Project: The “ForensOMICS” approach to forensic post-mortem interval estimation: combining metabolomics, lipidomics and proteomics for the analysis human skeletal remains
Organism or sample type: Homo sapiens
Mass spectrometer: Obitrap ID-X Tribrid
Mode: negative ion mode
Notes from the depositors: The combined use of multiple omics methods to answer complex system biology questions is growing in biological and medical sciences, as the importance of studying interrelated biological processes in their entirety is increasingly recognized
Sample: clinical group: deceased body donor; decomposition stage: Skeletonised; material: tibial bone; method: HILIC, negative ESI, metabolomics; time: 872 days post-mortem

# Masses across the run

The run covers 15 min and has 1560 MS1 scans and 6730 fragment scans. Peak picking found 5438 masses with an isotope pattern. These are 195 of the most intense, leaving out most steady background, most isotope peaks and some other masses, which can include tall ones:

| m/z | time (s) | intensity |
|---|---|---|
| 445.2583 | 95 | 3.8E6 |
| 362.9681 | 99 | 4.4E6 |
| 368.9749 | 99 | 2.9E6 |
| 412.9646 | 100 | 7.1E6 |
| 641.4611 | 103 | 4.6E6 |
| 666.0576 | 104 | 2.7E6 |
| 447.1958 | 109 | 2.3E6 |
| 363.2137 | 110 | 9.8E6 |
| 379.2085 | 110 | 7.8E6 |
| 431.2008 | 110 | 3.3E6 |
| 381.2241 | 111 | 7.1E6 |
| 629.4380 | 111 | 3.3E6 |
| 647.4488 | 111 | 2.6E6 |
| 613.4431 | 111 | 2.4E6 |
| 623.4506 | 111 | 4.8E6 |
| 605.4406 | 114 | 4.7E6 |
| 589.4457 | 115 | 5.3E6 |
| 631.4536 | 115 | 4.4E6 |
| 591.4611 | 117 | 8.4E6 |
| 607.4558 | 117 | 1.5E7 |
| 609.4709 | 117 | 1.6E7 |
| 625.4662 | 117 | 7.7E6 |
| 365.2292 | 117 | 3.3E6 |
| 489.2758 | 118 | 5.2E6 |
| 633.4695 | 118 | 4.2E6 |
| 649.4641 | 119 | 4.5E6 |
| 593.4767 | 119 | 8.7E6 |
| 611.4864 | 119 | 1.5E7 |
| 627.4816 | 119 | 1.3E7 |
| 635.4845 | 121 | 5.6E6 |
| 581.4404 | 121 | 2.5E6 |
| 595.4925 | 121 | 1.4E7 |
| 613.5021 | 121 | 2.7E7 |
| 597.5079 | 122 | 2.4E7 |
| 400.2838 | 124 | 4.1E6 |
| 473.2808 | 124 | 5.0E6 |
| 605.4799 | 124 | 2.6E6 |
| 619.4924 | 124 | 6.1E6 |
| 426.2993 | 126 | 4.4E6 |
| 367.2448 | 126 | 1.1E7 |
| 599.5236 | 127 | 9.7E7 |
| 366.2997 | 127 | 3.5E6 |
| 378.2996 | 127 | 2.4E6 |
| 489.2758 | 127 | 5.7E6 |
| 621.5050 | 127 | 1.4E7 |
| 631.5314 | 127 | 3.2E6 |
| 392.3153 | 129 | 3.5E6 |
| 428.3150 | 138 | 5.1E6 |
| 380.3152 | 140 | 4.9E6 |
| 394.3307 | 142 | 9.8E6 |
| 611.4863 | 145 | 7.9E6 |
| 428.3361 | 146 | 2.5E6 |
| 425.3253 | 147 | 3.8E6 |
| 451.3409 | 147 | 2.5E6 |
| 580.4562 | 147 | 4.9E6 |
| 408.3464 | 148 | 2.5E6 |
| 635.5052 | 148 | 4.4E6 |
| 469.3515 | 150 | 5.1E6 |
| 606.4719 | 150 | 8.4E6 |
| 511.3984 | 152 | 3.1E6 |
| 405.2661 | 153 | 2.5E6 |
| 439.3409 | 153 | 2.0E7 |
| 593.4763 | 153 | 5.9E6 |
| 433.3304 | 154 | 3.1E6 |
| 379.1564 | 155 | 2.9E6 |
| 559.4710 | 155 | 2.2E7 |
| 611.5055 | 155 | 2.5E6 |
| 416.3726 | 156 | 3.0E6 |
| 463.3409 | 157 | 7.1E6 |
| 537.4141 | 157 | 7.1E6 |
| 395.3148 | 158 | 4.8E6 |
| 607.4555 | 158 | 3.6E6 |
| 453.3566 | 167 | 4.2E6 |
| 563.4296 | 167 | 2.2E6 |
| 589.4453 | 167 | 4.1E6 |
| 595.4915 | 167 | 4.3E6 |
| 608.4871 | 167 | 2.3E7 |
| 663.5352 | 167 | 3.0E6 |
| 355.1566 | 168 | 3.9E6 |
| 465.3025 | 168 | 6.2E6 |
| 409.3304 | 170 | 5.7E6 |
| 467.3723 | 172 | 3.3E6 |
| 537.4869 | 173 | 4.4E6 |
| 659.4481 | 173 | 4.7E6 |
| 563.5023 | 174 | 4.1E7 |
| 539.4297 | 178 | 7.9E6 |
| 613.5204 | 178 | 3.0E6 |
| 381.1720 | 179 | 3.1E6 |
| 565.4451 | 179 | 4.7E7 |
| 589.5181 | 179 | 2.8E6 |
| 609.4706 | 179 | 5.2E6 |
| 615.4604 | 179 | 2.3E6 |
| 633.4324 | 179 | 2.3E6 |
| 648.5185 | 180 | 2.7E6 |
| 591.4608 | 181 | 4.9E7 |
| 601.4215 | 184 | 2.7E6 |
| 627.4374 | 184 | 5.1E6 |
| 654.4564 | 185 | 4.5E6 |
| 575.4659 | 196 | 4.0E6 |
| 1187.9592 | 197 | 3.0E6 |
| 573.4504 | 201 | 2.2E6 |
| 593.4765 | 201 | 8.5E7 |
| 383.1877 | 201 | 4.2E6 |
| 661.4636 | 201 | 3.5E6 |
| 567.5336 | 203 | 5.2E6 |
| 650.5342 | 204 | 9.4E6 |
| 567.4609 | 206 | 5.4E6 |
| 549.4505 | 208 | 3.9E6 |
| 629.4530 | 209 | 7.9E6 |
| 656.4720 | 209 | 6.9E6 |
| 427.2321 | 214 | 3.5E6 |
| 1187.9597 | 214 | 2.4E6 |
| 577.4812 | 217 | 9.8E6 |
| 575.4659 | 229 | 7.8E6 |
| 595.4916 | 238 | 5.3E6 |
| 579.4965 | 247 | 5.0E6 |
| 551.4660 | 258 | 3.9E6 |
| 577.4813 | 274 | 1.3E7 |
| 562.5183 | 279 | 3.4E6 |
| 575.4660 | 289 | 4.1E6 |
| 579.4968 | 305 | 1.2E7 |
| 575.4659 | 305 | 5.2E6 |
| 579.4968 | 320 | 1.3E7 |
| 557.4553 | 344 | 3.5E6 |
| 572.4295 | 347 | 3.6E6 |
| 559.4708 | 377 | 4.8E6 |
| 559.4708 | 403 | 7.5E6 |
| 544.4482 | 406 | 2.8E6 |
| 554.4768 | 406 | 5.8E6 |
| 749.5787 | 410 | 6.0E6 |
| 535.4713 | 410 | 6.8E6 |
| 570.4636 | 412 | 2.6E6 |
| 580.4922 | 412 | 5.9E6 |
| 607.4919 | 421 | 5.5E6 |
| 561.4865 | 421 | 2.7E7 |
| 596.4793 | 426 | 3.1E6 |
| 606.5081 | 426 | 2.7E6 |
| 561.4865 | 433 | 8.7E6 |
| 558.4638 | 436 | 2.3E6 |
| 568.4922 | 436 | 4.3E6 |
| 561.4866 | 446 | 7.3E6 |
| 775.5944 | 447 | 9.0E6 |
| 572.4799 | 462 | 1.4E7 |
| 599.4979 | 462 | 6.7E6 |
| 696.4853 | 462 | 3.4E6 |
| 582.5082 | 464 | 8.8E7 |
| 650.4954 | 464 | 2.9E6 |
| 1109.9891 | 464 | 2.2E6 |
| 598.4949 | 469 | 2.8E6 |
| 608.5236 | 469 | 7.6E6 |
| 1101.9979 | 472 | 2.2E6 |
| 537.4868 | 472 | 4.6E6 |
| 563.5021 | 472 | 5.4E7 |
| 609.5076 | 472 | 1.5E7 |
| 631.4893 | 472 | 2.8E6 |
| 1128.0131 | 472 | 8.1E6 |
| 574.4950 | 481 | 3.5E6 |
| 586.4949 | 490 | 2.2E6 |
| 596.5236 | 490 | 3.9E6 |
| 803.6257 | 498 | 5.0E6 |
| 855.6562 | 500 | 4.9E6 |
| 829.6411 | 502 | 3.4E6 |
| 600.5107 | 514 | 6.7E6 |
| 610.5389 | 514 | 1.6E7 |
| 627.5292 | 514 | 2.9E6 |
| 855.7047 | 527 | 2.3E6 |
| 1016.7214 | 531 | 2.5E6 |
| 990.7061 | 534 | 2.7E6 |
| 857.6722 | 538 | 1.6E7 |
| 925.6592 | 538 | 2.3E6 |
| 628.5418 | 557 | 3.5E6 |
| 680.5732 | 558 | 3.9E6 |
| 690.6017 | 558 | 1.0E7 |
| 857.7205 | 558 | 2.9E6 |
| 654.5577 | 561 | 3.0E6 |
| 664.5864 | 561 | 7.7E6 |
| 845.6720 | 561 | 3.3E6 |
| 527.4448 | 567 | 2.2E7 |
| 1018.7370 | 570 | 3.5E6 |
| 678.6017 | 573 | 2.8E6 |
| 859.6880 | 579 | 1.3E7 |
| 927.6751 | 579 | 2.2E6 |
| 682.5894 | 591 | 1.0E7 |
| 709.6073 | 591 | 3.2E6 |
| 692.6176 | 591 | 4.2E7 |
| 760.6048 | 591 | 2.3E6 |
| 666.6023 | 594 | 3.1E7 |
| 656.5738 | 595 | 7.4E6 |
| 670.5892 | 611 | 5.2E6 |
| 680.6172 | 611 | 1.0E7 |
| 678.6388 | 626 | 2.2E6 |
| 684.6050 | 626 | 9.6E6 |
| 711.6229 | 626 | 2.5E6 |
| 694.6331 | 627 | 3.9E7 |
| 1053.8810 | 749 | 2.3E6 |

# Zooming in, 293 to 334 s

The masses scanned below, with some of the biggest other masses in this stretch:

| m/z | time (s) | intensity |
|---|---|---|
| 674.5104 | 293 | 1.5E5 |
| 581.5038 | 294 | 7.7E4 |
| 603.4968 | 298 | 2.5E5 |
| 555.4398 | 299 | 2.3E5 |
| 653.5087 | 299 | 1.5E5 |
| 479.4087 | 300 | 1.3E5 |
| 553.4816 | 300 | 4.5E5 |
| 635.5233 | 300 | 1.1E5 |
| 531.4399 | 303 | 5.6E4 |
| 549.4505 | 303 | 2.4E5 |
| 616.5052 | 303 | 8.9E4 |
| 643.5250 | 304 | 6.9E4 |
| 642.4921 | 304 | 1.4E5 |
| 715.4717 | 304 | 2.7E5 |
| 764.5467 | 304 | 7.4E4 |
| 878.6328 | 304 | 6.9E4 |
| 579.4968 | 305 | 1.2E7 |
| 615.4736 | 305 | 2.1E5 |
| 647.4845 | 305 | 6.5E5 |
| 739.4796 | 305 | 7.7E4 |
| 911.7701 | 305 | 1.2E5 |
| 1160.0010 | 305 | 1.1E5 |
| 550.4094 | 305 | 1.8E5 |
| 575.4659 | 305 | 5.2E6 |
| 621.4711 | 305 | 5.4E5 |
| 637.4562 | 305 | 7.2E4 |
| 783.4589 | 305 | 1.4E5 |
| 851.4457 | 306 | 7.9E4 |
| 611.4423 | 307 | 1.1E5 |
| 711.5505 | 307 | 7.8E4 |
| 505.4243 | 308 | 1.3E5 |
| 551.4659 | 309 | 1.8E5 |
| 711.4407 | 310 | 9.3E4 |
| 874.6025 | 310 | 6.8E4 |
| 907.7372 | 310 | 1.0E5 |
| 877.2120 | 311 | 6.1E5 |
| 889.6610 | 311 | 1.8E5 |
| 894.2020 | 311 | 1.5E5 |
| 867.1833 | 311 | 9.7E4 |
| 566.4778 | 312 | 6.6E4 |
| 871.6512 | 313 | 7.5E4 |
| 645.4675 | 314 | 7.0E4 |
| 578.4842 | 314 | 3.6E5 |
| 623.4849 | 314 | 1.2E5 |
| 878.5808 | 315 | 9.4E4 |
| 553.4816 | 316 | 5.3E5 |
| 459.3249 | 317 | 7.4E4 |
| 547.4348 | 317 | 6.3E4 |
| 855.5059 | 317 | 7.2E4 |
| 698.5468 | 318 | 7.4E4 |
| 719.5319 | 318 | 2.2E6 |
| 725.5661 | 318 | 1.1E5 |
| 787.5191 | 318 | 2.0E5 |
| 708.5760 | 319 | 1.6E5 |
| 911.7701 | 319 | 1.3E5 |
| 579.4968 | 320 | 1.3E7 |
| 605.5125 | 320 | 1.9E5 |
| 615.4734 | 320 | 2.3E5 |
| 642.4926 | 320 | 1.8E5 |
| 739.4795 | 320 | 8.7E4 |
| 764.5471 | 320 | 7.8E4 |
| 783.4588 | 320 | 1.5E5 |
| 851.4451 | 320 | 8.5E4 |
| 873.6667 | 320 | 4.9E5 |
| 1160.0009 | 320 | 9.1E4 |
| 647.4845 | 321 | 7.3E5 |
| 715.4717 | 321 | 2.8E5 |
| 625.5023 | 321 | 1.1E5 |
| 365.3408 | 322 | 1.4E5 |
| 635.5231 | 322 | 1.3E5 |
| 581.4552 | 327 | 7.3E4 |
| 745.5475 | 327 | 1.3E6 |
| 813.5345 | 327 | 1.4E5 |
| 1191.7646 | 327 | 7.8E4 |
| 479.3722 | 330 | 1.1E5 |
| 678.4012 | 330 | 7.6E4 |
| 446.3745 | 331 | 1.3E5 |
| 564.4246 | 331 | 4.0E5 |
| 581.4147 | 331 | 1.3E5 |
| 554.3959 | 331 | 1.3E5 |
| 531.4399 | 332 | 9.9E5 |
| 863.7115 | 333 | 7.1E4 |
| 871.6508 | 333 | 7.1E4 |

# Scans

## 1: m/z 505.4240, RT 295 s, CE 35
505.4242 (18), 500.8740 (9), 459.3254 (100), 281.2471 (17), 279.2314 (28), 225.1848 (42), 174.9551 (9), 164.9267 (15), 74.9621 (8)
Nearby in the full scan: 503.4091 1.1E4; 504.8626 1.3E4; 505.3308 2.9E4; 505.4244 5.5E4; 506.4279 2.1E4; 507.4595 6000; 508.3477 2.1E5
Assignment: Ion formula probably C32H57O4-. Much of the strong signal is not assigned to this ion.

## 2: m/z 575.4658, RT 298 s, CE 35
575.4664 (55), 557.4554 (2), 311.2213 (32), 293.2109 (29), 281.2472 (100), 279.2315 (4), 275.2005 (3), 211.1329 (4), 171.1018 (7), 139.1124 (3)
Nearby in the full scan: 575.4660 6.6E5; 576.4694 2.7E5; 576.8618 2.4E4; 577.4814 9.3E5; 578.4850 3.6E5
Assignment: The ion is C34H64NaO5-. Another ion of the same compound would help confirm this.

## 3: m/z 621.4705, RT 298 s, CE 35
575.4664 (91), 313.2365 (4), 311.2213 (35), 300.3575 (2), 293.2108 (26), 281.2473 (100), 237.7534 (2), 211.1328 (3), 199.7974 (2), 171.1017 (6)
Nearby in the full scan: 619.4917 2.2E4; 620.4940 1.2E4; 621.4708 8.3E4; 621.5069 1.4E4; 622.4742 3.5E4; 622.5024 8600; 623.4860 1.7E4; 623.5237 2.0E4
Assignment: Precursor loses CH2O2 to 575.4664. Ion formula probably C37H65O7-.

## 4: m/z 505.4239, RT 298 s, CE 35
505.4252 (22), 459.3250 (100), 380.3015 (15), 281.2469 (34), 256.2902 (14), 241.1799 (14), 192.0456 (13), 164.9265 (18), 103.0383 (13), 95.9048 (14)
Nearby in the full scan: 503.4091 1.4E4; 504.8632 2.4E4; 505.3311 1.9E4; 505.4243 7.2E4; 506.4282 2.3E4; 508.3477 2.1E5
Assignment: Ion formula probably C32H57O4-. This scan alone may not settle the call. Much of the strong signal is not assigned to this ion.

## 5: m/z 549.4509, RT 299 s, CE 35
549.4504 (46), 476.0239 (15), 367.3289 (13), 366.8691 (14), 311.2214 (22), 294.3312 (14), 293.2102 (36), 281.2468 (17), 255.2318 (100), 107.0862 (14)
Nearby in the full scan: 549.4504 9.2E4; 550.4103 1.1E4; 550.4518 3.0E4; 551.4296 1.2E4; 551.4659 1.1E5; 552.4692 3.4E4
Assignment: Ion formula probably C34H61O5-. This scan alone may not settle the call.

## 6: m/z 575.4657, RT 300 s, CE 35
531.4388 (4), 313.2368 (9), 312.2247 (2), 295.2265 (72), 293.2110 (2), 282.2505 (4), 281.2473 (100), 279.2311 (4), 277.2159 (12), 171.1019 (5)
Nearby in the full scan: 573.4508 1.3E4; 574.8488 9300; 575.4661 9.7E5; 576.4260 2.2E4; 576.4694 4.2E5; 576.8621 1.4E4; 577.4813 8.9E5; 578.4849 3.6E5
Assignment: Elutes with scan 3, and the two masses fit one molecule, C36H64O5, as [M+HCOO]- there and [M-H]- here. That would make the ion C36H63O5-.
Structure candidates for C36H64O5 [M-H]-, most likely first:
CCCCCC=CCC=CCCCCCCCC(=O)OC(CCCCCCCC(=O)O)C(O)CC=CCCCCC (in silico), p=0.06
CCCCCC=CCC=CCCCCCCCC(=O)OC(CC=CCCCCC)C(O)CCCCCCCC(=O)O (in silico), p=0.06
other, p=0.88

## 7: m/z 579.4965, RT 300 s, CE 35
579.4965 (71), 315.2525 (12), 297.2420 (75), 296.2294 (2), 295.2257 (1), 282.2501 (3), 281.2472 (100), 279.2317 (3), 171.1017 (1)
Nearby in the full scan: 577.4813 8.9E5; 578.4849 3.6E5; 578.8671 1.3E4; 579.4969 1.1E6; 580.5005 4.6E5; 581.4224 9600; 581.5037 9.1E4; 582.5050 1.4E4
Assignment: The ion is C36H67O5-.

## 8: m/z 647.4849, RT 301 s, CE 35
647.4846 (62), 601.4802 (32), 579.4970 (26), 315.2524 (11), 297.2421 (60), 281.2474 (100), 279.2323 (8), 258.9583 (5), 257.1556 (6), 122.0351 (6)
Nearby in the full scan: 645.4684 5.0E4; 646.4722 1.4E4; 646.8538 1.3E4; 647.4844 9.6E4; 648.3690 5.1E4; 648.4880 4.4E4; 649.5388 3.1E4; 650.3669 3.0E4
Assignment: Elutes with scan 7, and the two masses fit one molecule, C36H68O5, as [M-H]- there and [M-H+HCOONa]- here. That would make the ion C37H68NaO7-.

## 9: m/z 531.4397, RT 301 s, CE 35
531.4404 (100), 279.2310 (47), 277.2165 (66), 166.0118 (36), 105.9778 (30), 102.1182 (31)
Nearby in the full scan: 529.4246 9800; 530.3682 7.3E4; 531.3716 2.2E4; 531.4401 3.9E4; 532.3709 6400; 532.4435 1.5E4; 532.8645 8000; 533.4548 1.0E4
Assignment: Ion formula probably C34H59O4-.
Structure candidates for C34H60O4 [M-H]-, most likely first:
CCC=CCC=CCC=CCCCCCCCC(=O)OC(CCCCCCCCCCCCC)CC(=O)O, p=0.18
CCCCCC=CCC=CCC=CCCCCC(=O)OC(CCCCCCCCCCCCC)CC(=O)O, p=0.13
CCC=CCC=CCC=CCCCCCCCC(=O)OC(CCCCCCCC)CCCCCCC(=O)O, p=0.08
CCC=CCC=CCC=CCCCCCCCC(=O)OC(CCCCCCC)CCCCCCCC(=O)O, p=0.06
CCC=CCC=CCC=CCCCCCCCC(=O)OC(CCCCCCCCC)CCCCCC(=O)O, p=0.05
other, p=0.50

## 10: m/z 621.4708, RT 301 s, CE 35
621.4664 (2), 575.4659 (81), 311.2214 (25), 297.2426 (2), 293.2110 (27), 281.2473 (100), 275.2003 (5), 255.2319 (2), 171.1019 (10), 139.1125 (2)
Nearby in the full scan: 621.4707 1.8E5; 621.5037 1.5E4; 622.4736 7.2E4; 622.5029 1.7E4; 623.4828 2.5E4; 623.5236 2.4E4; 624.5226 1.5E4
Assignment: Comes out with scan 6, and the two masses fit one molecule, C36H64O5, as [M-H]- there and [M+HCOO]- here. Going by this scan only: Precursor loses CH2O2 to 575.4659. Ion formula probably C35H66NaO7-. Another ion of the same compound would help confirm this.

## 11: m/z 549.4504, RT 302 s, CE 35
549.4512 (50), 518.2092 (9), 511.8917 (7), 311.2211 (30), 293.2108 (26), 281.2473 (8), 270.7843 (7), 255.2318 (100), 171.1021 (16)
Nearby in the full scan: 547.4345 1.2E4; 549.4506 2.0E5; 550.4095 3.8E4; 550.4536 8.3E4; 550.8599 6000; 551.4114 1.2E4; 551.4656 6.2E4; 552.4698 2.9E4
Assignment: The ion is C34H61O5-.

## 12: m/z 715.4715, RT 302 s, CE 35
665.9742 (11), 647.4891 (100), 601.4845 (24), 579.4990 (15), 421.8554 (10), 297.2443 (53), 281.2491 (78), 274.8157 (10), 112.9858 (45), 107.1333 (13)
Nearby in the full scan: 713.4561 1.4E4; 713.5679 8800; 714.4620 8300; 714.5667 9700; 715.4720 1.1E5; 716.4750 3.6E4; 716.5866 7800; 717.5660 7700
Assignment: Ion C40H66F3O7-, likely [M+CF3COO]- of C38H66O5; structure open. Another ion of the same compound would help confirm this.

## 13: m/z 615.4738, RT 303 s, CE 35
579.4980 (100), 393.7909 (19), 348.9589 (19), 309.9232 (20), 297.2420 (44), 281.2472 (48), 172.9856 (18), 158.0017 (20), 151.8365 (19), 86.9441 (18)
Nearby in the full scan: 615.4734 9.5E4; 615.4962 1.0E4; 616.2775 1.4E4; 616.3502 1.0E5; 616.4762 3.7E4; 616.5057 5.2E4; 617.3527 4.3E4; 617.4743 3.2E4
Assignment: Comes out with scan 7, and together they fit one molecule, C36H68O5, as [M-H]- there and [M+Cl]- here. So this ion is probably C36H68ClO5-.

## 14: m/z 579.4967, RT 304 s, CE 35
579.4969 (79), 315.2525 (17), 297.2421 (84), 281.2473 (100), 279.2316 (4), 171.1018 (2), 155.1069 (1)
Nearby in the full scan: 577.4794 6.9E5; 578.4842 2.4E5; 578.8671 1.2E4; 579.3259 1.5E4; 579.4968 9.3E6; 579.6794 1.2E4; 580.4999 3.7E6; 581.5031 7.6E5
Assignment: The ion is C36H67O5-.

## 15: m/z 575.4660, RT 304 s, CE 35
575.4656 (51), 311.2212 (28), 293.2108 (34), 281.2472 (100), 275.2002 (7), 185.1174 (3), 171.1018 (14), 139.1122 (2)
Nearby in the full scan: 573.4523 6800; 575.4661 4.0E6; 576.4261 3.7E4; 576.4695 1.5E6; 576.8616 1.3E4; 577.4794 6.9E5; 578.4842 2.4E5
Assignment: Elutes with scan 3, and together they fit one molecule, C36H64O5, as [M+HCOO]- there and [M-H]- here. Without that clue: The ion is C34H64NaO5-. Another ion of the same compound would help confirm this.

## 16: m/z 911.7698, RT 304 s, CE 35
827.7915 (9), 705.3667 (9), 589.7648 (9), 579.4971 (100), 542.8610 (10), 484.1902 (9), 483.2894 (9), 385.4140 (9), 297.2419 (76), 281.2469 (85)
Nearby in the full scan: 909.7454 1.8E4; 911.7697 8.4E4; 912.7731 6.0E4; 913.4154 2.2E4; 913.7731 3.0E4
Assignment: Ion formula probably C58H103O7-.

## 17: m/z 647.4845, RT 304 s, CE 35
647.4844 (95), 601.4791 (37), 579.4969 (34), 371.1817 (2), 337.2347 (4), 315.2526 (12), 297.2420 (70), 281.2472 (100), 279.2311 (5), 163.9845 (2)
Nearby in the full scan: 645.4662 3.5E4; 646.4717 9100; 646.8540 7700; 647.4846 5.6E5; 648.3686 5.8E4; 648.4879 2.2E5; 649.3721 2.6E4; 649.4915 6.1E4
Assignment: Comes out with scan 12, and together they fit one molecule, C38H66O5, as [M+CF3COO]- there and [M+HCOO]- here. From this scan alone: Precursor loses CH2O2 to 601.4791. Ion formula probably C37H68NaO7-. Another ion of the same compound would help confirm this.

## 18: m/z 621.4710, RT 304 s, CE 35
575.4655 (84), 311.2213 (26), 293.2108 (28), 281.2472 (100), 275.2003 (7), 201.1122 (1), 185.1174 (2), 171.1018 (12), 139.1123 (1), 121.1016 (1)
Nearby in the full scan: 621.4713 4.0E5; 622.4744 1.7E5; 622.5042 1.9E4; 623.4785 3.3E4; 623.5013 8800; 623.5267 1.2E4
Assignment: Comes out with scan 6, and together they fit one molecule, C36H64O5, as [M-H]- there and [M+HCOO]- here. From this scan alone: Precursor loses CH2O2 to 575.4655. Ion formula probably C35H66NaO7-. Another ion of the same compound would help confirm this.

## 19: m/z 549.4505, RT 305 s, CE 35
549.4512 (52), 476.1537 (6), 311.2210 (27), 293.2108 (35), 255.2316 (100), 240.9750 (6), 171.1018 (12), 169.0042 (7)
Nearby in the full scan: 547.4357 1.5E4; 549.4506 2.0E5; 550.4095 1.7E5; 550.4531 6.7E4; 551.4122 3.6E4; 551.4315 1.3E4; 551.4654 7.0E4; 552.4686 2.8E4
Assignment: The ion is C34H61O5-.

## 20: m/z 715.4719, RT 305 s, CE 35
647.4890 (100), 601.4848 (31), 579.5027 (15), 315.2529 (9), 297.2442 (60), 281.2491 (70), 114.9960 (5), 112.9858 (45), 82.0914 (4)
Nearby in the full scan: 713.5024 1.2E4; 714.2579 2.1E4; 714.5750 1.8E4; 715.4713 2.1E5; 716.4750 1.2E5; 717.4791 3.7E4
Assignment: Ion formula probably C40H66F3O7-. Another ion of the same compound would help confirm this.

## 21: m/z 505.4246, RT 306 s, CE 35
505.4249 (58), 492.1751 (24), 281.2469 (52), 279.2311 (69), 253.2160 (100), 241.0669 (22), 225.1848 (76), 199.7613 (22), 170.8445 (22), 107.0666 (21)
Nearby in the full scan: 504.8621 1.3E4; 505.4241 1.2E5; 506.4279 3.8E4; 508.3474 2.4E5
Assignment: Ion C32H57O4-, likely [M-H]- of C32H58O4; structure open.

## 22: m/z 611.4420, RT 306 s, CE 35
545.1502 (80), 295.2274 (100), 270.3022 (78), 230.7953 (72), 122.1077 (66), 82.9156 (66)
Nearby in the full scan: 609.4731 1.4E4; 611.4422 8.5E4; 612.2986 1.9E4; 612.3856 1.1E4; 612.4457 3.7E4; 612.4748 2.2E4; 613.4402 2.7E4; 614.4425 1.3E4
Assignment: Elutes with scan 6, and the two masses fit one molecule, C36H64O5, as [M-H]- there and [M+Cl]- here. The ion is then C36H64ClO5-.

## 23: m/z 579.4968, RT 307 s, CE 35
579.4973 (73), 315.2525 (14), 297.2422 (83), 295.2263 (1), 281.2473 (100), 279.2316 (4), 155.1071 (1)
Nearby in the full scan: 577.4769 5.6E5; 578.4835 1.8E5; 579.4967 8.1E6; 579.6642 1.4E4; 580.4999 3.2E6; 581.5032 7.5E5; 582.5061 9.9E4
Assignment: The ion is C36H67O5-.

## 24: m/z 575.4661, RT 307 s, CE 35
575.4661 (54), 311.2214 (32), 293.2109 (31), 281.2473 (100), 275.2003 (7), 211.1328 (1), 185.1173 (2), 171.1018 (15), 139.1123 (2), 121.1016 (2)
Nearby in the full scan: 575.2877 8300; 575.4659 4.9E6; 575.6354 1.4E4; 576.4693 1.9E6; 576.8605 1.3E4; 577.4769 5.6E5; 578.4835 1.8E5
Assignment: Comes out with scan 3, and the two masses fit one molecule, C36H64O5, as [M+HCOO]- there and [M-H]- here. Going by this scan only: The ion is C34H64NaO5-. Another ion of the same compound would help confirm this.

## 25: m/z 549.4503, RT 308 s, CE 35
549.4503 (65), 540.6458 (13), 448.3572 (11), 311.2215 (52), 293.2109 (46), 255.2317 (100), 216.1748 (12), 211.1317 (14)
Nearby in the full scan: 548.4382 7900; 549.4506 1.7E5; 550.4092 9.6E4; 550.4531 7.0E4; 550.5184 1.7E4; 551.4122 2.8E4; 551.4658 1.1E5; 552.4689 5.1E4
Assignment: The ion is C34H61O5-.

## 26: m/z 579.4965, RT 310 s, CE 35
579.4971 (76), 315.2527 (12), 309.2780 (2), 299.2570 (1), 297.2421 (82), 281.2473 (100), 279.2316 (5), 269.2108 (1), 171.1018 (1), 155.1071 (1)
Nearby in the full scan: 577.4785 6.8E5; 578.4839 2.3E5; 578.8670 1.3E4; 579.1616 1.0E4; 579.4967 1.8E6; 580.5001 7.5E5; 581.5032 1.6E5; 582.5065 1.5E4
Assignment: The ion is C36H67O5-.

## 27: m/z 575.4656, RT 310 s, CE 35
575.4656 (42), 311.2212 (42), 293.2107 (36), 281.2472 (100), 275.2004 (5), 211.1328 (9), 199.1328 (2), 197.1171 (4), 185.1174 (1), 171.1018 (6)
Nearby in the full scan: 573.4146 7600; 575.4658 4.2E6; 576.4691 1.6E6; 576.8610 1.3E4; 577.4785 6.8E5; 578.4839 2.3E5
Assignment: This mass peaks at the same time as that of scan 3, and together they fit one molecule, C36H64O5, as [M+HCOO]- there and [M-H]- here. From this scan alone: The ion is C34H64NaO5-. Another ion of the same compound would help confirm this.

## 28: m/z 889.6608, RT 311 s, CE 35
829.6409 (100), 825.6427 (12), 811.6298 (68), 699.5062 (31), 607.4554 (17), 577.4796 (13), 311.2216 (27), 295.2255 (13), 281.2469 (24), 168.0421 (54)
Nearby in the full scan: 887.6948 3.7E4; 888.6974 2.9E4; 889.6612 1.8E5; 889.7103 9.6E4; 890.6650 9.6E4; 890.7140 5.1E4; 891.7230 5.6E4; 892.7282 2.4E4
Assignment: Precursor loses C2H4O2 to 829.6409, CH2O2 + H2O to 825.6427.

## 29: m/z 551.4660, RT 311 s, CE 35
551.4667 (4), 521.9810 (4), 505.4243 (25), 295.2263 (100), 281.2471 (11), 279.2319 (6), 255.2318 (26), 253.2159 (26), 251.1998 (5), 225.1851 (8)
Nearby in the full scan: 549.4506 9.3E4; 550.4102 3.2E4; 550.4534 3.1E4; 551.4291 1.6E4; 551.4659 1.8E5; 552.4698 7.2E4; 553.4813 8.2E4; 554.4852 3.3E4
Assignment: Precursor loses C2H6O to 505.4243. Formula candidates: C34H63O5-, score 0.84. The first would be C34H64O5 as [M-H]-.

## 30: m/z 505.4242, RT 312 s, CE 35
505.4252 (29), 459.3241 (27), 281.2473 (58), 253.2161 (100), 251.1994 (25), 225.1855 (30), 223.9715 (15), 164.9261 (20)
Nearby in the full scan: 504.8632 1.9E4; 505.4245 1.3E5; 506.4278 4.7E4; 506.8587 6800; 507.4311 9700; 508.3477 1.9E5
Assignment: The ion is C32H57O4-. Class: Fatty Acyls.

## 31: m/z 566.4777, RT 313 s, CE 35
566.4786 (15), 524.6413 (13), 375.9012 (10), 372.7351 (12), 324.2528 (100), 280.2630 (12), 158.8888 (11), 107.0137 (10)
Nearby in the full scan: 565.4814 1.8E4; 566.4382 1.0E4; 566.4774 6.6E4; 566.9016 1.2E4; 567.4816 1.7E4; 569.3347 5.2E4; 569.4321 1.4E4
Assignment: Ion formula probably C34H64NO5-.

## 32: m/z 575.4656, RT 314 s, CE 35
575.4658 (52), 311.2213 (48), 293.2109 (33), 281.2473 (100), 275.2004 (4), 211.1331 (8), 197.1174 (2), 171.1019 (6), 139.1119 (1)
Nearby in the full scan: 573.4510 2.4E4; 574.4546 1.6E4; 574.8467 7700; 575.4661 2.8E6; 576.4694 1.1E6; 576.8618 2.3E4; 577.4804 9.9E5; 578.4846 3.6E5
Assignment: This mass peaks at the same time as that of scan 3, and together they fit one molecule, C36H64O5, as [M+HCOO]- there and [M-H]- here. From this scan alone: The ion is C34H64NaO5-. Another ion of the same compound would help confirm this.

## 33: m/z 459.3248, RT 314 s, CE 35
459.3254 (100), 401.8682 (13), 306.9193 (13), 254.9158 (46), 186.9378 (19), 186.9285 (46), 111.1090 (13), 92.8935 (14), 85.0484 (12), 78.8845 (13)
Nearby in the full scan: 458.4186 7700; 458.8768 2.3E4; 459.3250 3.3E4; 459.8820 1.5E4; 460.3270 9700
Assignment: Ion formula probably C32H43O2-. Another ion of the same compound would help confirm this. Much of the strong signal is not assigned to this ion. The spectrum may be mixed.

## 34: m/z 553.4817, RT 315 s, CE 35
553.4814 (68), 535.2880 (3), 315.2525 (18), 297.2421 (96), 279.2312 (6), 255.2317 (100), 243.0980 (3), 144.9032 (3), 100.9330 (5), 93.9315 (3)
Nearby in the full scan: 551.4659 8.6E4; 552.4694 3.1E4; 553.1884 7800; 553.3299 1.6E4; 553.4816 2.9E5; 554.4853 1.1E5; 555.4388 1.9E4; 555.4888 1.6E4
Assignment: The ion is C34H65O5-.

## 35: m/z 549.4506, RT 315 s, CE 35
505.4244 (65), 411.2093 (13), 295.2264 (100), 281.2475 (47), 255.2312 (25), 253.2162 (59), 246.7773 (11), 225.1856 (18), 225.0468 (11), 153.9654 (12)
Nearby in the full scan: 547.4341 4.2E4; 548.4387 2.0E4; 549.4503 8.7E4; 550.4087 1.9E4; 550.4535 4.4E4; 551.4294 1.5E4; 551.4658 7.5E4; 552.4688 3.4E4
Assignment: Ion C34H61O5-, likely [M-H]- of C34H62O5; structure open. This scan alone may not settle the call.
Structure candidates for C34H62O5 [M-H]-, most likely first:
CCCCCCCCCCCCCCCC(=O)OC(C=CC1OC1CCCCCCCC(=O)O)CCCCC (in silico), p=0.12
other, p=0.88

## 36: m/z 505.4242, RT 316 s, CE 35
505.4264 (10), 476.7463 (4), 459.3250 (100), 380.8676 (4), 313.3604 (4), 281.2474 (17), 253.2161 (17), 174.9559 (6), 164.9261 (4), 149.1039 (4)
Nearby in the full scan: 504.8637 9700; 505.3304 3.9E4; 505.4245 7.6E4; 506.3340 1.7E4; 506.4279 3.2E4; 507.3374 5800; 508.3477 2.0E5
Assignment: Ion formula probably C32H57O4-. This scan alone may not settle the call. Much of the strong signal is not assigned to this ion.

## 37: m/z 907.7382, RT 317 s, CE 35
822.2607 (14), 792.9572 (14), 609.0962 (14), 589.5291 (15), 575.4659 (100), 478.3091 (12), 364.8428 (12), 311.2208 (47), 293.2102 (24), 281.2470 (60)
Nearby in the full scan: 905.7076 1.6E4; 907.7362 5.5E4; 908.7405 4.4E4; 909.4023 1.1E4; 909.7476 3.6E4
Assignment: Ion formula probably C58H99O7-.

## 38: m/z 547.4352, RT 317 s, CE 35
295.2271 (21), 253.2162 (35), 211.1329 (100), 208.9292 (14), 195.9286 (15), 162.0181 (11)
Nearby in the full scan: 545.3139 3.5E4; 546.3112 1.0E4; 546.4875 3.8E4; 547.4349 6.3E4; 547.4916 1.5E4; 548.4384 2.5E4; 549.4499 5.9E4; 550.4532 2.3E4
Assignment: Formula candidates: C34H59O5-, score 0.64. The first would be C34H60O5 as [M-H]-.

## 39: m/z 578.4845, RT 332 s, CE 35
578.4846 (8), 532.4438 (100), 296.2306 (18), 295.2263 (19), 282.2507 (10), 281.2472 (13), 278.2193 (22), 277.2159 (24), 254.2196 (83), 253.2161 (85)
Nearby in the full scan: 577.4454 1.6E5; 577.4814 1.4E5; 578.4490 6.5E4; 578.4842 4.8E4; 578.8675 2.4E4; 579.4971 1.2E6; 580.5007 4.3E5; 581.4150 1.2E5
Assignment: Precursor loses C2H6O to 532.4438. Ion formula probably C36H65O5-. The selected precursor is its M+1 isotope peak. The spectrum may be mixed.

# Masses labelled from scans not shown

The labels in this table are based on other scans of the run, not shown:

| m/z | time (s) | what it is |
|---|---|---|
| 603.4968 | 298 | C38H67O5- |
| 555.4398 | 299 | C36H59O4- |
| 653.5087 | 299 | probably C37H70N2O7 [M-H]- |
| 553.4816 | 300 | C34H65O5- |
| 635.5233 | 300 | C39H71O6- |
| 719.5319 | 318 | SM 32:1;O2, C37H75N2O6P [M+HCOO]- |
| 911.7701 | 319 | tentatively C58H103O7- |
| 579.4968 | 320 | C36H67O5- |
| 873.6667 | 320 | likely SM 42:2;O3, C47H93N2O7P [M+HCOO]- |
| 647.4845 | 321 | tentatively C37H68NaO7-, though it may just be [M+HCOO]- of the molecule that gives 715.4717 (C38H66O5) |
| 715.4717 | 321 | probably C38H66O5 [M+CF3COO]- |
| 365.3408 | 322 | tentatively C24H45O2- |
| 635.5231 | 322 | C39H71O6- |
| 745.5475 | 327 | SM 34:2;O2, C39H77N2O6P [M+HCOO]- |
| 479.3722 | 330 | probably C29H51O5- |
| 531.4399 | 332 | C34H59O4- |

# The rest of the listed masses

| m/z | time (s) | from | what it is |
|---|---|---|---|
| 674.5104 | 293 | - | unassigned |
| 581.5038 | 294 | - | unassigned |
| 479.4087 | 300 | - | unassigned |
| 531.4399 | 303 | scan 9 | tentatively C34H59O4- |
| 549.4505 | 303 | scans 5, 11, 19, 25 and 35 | probably C34H62O5 [M-H]- |
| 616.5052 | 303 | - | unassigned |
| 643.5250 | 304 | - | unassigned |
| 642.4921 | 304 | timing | probably [M+NO3]- of the molecule that gives 579.4968 (C36H68O5) |
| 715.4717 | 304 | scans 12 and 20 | probably C38H66O5 [M+CF3COO]- |
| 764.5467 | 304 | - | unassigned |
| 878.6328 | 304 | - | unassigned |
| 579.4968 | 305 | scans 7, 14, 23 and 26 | C36H67O5-, which with 615.4736, 642.4921 and 1160.0010 fits [M-H]- of C36H68O5 |
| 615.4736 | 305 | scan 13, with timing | probably [M+Cl]- of the molecule that gives 579.4968 (C36H68O5) |
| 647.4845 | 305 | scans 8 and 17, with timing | tentatively C37H68NaO7-, though it may just be [M+HCOO]- of the molecule that gives 715.4717 (C38H66O5) |
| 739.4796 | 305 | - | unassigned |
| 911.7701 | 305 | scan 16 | tentatively C58H103O7- |
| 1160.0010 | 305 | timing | probably [2M-H]- of the molecule that gives 579.4968 (C36H68O5) |
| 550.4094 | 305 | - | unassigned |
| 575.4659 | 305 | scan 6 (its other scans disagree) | probably C36H64O5 [M-H]- |
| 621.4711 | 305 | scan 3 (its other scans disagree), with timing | probably [M+HCOO]- of the molecule that gives 575.4659 (C36H64O5) |
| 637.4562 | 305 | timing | probably [M+Cl]- of the molecule that gives 715.4717 (C38H66O5) |
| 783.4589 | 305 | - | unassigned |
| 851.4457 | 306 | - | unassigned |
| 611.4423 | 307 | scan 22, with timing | probably [M+Cl]- of the molecule that gives 575.4659 (C36H64O5) |
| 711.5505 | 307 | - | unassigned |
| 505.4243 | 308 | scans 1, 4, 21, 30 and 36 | probably C32H58O4 [M-H]- |
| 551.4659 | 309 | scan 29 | unassigned |
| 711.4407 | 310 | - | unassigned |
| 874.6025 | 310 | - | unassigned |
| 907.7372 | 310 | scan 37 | tentatively C58H99O7- |
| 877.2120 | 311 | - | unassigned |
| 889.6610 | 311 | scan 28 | unassigned |
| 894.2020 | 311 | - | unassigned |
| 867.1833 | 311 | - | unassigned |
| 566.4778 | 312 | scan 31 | tentatively C34H64NO5- |
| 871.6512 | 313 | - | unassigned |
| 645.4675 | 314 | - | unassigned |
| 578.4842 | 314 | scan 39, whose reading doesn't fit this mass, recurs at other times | unassigned (perhaps background, or a peak's tail) |
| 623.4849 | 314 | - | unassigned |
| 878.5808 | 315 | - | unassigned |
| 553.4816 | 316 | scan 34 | C34H65O5- |
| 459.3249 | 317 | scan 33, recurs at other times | tentatively C32H43O2- (the spectrum may be mixed) (perhaps background, or a peak's tail) |
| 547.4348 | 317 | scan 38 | unassigned |
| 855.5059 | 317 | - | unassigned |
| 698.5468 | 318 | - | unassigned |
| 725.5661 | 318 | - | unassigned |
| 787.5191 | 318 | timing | probably [M+HCOO+HCOONa]- of the molecule that gives 719.5319 (SM 32:1;O2) |
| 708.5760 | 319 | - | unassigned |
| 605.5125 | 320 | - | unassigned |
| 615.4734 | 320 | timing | probably [M+Cl]- of the molecule that gives 579.4968 (C36H68O5) |
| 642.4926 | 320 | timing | probably [M+NO3]- of the molecule that gives 579.4968 (C36H68O5) |
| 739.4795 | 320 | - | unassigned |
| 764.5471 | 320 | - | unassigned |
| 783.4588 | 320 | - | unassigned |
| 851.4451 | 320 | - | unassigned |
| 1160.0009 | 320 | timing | probably [2M-H]- of the molecule that gives 579.4968 (C36H68O5) |
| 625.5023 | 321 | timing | probably [M+HCOO]- of the molecule that gives 579.4968 (C36H68O5) |
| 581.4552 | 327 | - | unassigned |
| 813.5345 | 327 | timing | probably [M+HCOO+HCOONa]- of the molecule that gives 745.5475 (SM 34:2;O2) |
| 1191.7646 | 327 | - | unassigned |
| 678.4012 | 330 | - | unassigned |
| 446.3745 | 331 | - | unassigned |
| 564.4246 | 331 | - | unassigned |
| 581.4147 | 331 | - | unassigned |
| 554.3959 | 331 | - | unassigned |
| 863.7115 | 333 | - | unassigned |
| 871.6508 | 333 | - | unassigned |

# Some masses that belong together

- At 304 s, 2 masses probably come from one molecule, C38H66O5: 715.4717 [M+CF3COO]- and 637.4562 [M+Cl]-.
- At 305 s, 4 masses probably come from one molecule, C36H68O5: 579.4968 [M-H]-, 615.4736 [M+Cl]-, 642.4921 [M+NO3]- and 1160.0010 [2M-H]-.
- At 305 s, 3 masses probably come from one molecule, C36H64O5: 575.4659 [M-H]-, 621.4711 [M+HCOO]- and 611.4423 [M+Cl]-.
- At 318 s, 2 masses probably come from one molecule, SM 32:1;O2 (C37H75N2O6P): 719.5319 [M+HCOO]- and 787.5191 [M+HCOO+HCOONa]-.
- At 320 s, 5 masses probably come from one molecule, C36H68O5: 579.4968 [M-H]-, 625.5023 [M+HCOO]-, 615.4734 [M+Cl]-, 642.4926 [M+NO3]- and 1160.0009 [2M-H]-.
- At 327 s, 2 masses probably come from one molecule, SM 34:2;O2 (C39H77N2O6P): 745.5475 [M+HCOO]- and 813.5345 [M+HCOO+HCOONa]-.